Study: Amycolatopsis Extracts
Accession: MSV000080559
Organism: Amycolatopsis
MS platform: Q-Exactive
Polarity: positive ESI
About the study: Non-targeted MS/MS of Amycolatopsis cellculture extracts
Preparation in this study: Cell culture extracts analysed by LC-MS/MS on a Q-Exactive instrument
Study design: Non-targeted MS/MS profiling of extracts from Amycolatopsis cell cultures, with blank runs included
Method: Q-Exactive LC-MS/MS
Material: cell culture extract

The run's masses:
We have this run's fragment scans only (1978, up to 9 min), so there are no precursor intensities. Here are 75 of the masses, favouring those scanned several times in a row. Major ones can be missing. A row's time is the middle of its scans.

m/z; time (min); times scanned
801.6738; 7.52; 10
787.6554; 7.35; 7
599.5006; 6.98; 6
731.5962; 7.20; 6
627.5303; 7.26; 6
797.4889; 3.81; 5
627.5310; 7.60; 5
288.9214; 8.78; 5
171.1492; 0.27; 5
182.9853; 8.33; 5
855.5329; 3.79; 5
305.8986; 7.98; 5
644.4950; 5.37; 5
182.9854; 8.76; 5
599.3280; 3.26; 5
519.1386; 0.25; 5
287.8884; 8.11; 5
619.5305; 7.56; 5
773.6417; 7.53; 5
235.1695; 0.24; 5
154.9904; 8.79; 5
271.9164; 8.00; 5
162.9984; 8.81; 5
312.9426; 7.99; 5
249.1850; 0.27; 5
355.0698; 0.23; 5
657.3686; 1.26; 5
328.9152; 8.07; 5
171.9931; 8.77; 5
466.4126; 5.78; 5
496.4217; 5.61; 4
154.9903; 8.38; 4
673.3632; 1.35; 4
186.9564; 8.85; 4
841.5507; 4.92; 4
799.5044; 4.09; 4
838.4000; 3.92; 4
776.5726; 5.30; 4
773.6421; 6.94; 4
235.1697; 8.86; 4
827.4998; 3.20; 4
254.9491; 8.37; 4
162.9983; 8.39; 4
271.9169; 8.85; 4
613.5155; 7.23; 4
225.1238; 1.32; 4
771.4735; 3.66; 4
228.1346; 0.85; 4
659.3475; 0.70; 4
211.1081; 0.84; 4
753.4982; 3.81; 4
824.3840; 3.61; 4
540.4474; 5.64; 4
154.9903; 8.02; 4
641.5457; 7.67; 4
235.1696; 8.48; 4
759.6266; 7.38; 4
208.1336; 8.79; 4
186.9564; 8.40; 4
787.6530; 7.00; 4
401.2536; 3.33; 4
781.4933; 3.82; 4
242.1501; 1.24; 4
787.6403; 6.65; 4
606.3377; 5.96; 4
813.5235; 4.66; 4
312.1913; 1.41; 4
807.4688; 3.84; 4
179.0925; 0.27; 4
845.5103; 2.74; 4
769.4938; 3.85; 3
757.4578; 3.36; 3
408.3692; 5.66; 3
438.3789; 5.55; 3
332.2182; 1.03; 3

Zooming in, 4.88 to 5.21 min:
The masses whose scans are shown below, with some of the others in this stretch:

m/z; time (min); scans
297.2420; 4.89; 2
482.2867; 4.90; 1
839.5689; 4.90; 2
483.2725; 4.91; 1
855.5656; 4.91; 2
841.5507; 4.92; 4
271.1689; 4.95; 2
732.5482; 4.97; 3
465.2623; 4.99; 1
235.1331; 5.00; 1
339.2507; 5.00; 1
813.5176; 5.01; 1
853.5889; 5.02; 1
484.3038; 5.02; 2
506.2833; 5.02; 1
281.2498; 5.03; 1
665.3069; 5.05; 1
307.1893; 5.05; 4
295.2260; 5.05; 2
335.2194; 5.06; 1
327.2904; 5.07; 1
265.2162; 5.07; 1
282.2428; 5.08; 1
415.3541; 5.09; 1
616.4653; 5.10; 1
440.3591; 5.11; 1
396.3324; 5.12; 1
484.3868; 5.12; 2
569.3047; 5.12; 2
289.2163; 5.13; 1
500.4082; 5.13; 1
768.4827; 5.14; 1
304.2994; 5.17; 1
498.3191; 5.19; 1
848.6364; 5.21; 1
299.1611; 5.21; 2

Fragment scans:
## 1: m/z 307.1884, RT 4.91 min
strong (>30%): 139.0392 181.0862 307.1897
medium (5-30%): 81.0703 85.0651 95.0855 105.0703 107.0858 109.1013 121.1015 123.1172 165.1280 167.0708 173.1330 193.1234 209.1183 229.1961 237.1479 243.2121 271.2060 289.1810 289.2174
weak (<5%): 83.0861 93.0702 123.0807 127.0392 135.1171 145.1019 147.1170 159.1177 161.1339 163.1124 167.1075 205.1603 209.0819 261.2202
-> Ion formula C16H28NaO4+; adduct and structure open. Another ion of the same compound would help confirm this. (p = 0.91).
Peak assignments: 307.1897 C16H28NaO4+ (precursor); 237.1479 C14H21O3+; 209.1183 C12H17O3+; 193.1234 C12H17O2+; 181.0862 C10H13O3+; 173.1330 C13H17+; 167.1075 C10H15O2+; 167.0708 C9H11O3+; 165.1280 C11H17O+; 163.1124 C11H15O+; 159.1177 C12H15+; 147.1170 C11H15+; 145.1019 C11H13+; 139.0392 C7H7O3+; 135.1171 C10H15+; 127.0392 C6H7O3+; 123.1172 C9H15+; 123.0807 C8H11O+; 121.1015 C9H13+; 109.1013 C8H13+; 107.0858 C8H11+; 105.0703 C8H9+; 95.0855 C7H11+; 93.0702 C7H9+; 85.0651 C5H9O+; 83.0861 C6H11+; 81.0703 C6H9+

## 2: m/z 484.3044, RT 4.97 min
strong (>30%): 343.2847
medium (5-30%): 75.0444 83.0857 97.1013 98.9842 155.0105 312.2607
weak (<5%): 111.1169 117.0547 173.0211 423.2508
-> Ion formula C22H47NO8P+; adduct and structure open. (p = 1.00). Likely class: Glycerophospholipids.
Peak assignments: 423.2508 C20H40O7P+ loss of C2H7NO; 343.2847 C20H39O4+; 155.0105 C3H8O5P+; 111.1169 C8H15+; 98.9842 H4O4P+; 97.1013 C7H13+; 83.0857 C6H11+; 75.0444 C3H7O2+

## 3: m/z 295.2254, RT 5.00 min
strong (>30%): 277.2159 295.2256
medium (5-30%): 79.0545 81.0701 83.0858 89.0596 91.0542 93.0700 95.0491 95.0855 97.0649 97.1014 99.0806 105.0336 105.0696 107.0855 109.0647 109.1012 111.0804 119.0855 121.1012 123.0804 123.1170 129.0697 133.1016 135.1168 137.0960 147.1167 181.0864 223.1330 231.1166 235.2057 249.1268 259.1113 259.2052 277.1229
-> Best ion formula, uncertain: C18H31O3+. (p = 0.87).
Peak assignments: 295.2256 C18H31O3+ (precursor); 277.2159 C18H29O2+ loss of H2O; 259.2052 C18H27O+ loss of 2 H2O; 235.2057 C16H27O+ loss of C2H4O2; 223.1330 C13H19O3+ loss of C5H12; 181.0864 C10H13O3+; 147.1167 C11H15+; 137.0960 C9H13O+; 135.1168 C10H15+; 133.1016 C10H13+; 129.0697 C10H9+; 123.1170 C9H15+; 123.0804 C8H11O+; 121.1012 C9H13+; 119.0855 C9H11+; 111.0804 C7H11O+; 109.1012 C8H13+; 109.0647 C7H9O+; 107.0855 C8H11+; 105.0696 C8H9+; 105.0336 C7H5O+; 99.0806 C6H11O+; 97.1014 C7H13+; 97.0649 C6H9O+; 95.0855 C7H11+; 95.0491 C6H7O+; 93.0700 C7H9+; 91.0542 C7H7+; 83.0858 C6H11+; 81.0701 C6H9+; 79.0545 C6H7+

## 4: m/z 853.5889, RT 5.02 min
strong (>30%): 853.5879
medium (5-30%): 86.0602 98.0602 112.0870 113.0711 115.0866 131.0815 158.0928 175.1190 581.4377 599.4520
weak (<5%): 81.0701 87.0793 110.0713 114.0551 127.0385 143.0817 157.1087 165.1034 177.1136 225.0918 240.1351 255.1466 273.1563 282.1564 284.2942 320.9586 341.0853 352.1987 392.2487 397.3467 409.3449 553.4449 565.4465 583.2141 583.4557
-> Best ion formula, uncertain: C42H86NaO15+. Another ion of the same compound would help confirm this.

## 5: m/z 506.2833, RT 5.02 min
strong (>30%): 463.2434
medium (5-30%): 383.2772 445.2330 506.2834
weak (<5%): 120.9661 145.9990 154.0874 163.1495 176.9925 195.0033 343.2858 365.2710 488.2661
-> Best ion formula, uncertain: C22H46NNaO8P+. (p = 0.76).
Peak assignments: 506.2834 C22H46NNaO8P+ (precursor); 463.2434 C20H41NaO8P+ loss of C2H5N; 445.2330 C20H39NaO7P+ loss of C2H7NO; 383.2772 C20H40NaO5+; 195.0033 C3H9NaO6P+

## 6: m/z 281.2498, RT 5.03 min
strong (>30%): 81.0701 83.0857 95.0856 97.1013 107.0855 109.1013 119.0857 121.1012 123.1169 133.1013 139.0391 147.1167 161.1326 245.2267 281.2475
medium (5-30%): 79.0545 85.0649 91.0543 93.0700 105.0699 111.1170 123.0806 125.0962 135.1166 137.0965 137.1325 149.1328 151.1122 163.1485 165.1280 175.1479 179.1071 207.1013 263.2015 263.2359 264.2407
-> Ion formula C18H33O2+; adduct and structure open. (p = 1.00).
Peak assignments: 281.2475 C18H33O2+ (precursor); 263.2359 C18H31O+ loss of H2O; 245.2267 C18H29+ loss of 2 H2O; 165.1280 C11H17O+; 163.1485 C12H19+; 151.1122 C10H15O+; 149.1328 C11H17+; 147.1167 C11H15+; 137.1325 C10H17+; 137.0965 C9H13O+; 135.1166 C10H15+; 133.1013 C10H13+; 125.0962 C8H13O+; 123.1169 C9H15+; 123.0806 C8H11O+; 121.1012 C9H13+; 119.0857 C9H11+; 111.1170 C8H15+; 109.1013 C8H13+; 107.0855 C8H11+; 105.0699 C8H9+; 97.1013 C7H13+; 95.0856 C7H11+; 93.0700 C7H9+; 91.0543 C7H7+; 85.0649 C5H9O+; 83.0857 C6H11+; 81.0701 C6H9+; 79.0545 C6H7+

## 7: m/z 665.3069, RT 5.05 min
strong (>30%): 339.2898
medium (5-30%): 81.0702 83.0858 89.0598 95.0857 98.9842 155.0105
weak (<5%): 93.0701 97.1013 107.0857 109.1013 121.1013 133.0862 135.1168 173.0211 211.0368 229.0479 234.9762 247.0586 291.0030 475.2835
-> Low-mass fragments fit 95.0857 C7H11+, 89.0598 C4H9O2+, 83.0858 C6H11+, 81.0702 C6H9+.

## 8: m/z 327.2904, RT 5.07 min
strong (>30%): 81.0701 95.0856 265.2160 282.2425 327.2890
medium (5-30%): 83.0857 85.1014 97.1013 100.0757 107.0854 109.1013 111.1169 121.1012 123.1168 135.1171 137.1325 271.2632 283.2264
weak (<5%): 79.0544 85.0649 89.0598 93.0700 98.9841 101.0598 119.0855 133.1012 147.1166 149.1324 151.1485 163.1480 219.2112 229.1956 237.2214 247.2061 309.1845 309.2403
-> Ion formula C20H39O3+; adduct and structure open. (p = 0.99).
Peak assignments: 327.2890 C20H39O3+ (precursor); 283.2264 C17H31O3+ loss of C3H8; 271.2632 C17H35O2+ loss of C3H4O; 265.2160 C17H29O2+; 247.2061 C17H27O+; 237.2214 C16H29O+ loss of C4H10O2; 163.1480 C12H19+; 151.1485 C11H19+; 149.1324 C11H17+; 147.1166 C11H15+; 137.1325 C10H17+; 135.1171 C10H15+; 133.1012 C10H13+; 123.1168 C9H15+; 121.1012 C9H13+; 111.1169 C8H15+; 109.1013 C8H13+; 107.0854 C8H11+; 97.1013 C7H13+; 95.0856 C7H11+; 93.0700 C7H9+; 85.1014 C6H13+; 85.0649 C5H9O+; 83.0857 C6H11+; 81.0701 C6H9+

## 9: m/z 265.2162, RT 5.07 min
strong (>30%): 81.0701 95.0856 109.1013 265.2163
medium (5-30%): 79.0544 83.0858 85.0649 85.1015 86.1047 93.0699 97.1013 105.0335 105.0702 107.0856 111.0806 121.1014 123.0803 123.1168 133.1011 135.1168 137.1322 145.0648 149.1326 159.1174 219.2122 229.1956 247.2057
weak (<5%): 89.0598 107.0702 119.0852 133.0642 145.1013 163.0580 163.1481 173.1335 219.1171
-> Ion formula C17H29O2+; adduct and structure open. (p = 1.00).
Peak assignments: 265.2163 C17H29O2+ (precursor); 247.2057 C17H27O+ loss of H2O; 229.1956 C17H25+ loss of 2 H2O; 149.1326 C11H17+; 137.1322 C10H17+; 135.1168 C10H15+; 133.1011 C10H13+; 133.0642 C9H9O+; 123.1168 C9H15+; 123.0803 C8H11O+; 121.1014 C9H13+; 119.0852 C9H11+; 111.0806 C7H11O+; 109.1013 C8H13+; 107.0856 C8H11+; 105.0702 C8H9+; 105.0335 C7H5O+; 97.1013 C7H13+; 95.0856 C7H11+; 93.0699 C7H9+; 85.1015 C6H13+; 85.0649 C5H9O+; 83.0858 C6H11+; 81.0701 C6H9+; 79.0544 C6H7+

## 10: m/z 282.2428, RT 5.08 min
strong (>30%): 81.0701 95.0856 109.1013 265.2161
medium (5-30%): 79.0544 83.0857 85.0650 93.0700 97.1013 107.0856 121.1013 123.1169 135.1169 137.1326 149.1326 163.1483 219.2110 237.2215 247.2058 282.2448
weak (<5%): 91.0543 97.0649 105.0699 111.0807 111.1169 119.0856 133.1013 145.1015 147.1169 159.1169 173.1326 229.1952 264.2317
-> Ion formula C17H32NO2+; adduct and structure open. (p = 1.00).
Peak assignments: 282.2448 C17H32NO2+ (precursor); 265.2161 C17H29O2+ loss of NH3; 264.2317 C17H30NO+ loss of H2O; 247.2058 C17H27O+ loss of H2O + NH3; 237.2215 C16H29O+ loss of CH3NO; 229.1952 C17H25+ loss of 2 H2O + NH3; 219.2110 C16H27+ loss of CH5NO2; 163.1483 C12H19+; 149.1326 C11H17+; 137.1326 C10H17+; 135.1169 C10H15+; 133.1013 C10H13+; 123.1169 C9H15+; 121.1013 C9H13+; 109.1013 C8H13+; 107.0856 C8H11+; 97.1013 C7H13+; 95.0856 C7H11+; 93.0700 C7H9+; 85.0650 C5H9O+; 83.0857 C6H11+; 81.0701 C6H9+; 79.0544 C6H7+

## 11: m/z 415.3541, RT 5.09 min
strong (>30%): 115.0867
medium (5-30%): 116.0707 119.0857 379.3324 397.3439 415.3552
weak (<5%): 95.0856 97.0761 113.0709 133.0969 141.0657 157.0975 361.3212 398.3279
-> Ion C23H47N2O4+, likely [M+H]+ of C23H46N2O4; structure open. (p = 0.99).
Peak assignments: 415.3552 C23H47N2O4+ (precursor); 397.3439 C23H45N2O3+ loss of H2O; 379.3324 C23H43N2O2+ loss of 2 H2O; 119.0857 C9H11+; 116.0707 C5H10NO2+; 115.0867 C5H11N2O+
Candidates for C23H46N2O4 [M+H]+, with the chance of each: 11% 3-hydroxyoctadecanoyl ornithine, CCCCCCCCCCCCCCCC(O)CC(=O)NC(CCCN)C(=O)O; 89% none of these

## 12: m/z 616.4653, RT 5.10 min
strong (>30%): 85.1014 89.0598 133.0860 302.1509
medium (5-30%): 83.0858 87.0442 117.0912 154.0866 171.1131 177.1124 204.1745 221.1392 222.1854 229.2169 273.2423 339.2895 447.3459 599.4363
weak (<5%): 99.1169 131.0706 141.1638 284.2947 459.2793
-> Ion C30H66NO11+, likely [M+NH4]+ of C30H62O11; structure open. (p = 0.94). Likely class: Organooxygen compounds.
Peak assignments: 599.4363 C30H63O11+ loss of NH3; 273.2423 C16H33O3+; 229.2169 C14H29O2+; 222.1854 C14H24NO+; 221.1392 C10H21O5+; 204.1745 C14H22N+; 177.1124 C8H17O4+; 154.0866 C8H12NO2+; 133.0860 C6H13O3+; 117.0912 C6H13O2+; 99.1169 C7H15+; 89.0598 C4H9O2+; 87.0442 C4H7O2+; 85.1014 C6H13+; 83.0858 C6H11+
Candidates for C30H62O11 [M+NH4]+, with the chance of each: 46% CCCCCCCCCCOCCOCCOCCOCCOCCOCCOCCOCCOCCOCCO; 54% none of these

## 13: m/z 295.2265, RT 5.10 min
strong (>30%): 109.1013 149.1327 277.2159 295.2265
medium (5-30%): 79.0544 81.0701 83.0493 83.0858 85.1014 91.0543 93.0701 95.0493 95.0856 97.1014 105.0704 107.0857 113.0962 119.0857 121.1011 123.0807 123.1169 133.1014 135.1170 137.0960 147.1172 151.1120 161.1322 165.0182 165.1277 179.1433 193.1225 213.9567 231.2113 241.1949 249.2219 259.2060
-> Ion formula C18H31O3+; adduct and structure open. (p = 1.00).
Peak assignments: 295.2265 C18H31O3+ (precursor); 277.2159 C18H29O2+ loss of H2O; 259.2060 C18H27O+ loss of 2 H2O; 249.2219 C17H29O+ loss of CH2O2; 241.1949 C18H25+ loss of 3 H2O; 231.2113 C17H27+ loss of CH2O2 + H2O; 193.1225 C12H17O2+; 179.1433 C12H19O+; 165.1277 C11H17O+; 161.1322 C12H17+; 151.1120 C10H15O+; 149.1327 C11H17+; 147.1172 C11H15+; 137.0960 C9H13O+; 135.1170 C10H15+; 133.1014 C10H13+; 123.1169 C9H15+; 123.0807 C8H11O+; 121.1011 C9H13+; 119.0857 C9H11+; 113.0962 C7H13O+; 109.1013 C8H13+; 107.0857 C8H11+; 105.0704 C8H9+; 97.1014 C7H13+; 95.0856 C7H11+; 95.0493 C6H7O+; 93.0701 C7H9+; 91.0543 C7H7+; 85.1014 C6H13+; 83.0858 C6H11+; 83.0493 C5H7O+; 81.0701 C6H9+; 79.0544 C6H7+

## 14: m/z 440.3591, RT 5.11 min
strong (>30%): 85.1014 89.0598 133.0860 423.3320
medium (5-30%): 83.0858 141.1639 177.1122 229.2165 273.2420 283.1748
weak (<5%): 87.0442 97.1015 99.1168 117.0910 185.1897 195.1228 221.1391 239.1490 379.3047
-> Ion C22H50NO7+, likely [M+NH4]+ of C22H46O7; structure open. (p = 0.99).
Peak assignments: 423.3320 C22H47O7+ loss of NH3; 283.1748 C12H27O7+; 229.2165 C14H29O2+; 177.1122 C8H17O4+; 141.1639 C10H21+; 133.0860 C6H13O3+; 99.1168 C7H15+; 89.0598 C4H9O2+; 85.1014 C6H13+; 83.0858 C6H11+
Candidates for C22H46O7 [M+NH4]+, with the chance of each: 45% CCCCCCCCCCOCCOCCOCCOCCOCCOCCO; 6% CC(C)CCCCCCCOCCOCCOCCOCCOCCOCCO; 49% none of these

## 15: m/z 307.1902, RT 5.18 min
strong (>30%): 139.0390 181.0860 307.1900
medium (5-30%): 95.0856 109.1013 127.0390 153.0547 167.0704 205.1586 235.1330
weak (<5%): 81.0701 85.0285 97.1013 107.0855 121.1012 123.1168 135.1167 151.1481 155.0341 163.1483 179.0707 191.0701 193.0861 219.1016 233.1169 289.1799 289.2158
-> Precursor ion composition C18H27O4+; no structure assigned.
Peak assignments: 307.1900 C18H27O4+ (precursor); 289.1799 C18H25O3+ loss of H2O; 235.1330 C14H19O3+ loss of C4H8O; 205.1586 C14H21O+; 181.0860 C10H13O3+; 167.0704 C9H11O3+; 153.0547 C8H9O3+; 151.1481 C11H19+; 139.0390 C7H7O3+; 127.0390 C6H7O3+; 123.1168 C9H15+; 109.1013 C8H13+; 95.0856 C7H11+; 85.0285 C4H5O2+

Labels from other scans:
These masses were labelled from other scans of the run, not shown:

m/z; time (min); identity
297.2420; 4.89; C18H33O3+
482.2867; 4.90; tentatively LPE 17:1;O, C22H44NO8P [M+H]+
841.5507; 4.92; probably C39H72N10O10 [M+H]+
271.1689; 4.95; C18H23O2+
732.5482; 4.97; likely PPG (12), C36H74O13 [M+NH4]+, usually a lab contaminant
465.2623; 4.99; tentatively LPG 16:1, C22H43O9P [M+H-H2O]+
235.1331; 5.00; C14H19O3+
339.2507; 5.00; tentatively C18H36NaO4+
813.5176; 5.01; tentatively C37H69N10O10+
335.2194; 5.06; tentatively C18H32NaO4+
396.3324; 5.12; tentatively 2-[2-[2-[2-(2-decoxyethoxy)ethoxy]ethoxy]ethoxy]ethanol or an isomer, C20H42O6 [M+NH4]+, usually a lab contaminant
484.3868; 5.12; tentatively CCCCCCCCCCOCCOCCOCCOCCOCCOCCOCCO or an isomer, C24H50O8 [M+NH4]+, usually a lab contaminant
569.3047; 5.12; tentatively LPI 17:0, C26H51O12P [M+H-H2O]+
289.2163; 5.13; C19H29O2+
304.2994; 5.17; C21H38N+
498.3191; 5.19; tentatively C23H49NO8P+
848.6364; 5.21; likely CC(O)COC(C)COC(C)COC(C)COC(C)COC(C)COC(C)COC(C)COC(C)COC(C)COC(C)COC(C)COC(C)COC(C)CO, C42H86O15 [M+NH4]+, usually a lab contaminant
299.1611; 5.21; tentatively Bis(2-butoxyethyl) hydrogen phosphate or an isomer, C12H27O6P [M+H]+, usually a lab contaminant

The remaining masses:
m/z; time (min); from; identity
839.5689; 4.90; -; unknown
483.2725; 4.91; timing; probably [M+H]+ of the molecule that gives 465.2623 (tentatively LPG 16:1)
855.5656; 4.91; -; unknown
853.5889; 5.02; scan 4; tentatively C42H86NaO15+
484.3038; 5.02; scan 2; C22H47NO8P+
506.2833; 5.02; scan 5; tentatively C22H46NNaO8P+
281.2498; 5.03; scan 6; C18H33O2+
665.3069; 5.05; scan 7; unknown
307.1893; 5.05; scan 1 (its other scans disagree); probably C16H28NaO4+
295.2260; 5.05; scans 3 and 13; tentatively C18H31O3+
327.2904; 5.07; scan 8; C20H39O3+
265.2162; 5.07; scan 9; C17H29O2+
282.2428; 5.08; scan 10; C17H32NO2+
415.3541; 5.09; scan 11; probably C23H46N2O4 [M+H]+
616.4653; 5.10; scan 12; probably C30H62O11 [M+NH4]+, in a PEG-type series, so probably a contaminant
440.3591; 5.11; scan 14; probably C22H46O7 [M+NH4]+, in a PEG-type series, so probably a contaminant
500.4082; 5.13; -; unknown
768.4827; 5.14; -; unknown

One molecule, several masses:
- At 4.99 min, 2 masses probably come from one molecule, tentatively LPG 16:1 (C22H43O9P): 465.2623 [M+H-H2O]+ and 483.2725 [M+H]+.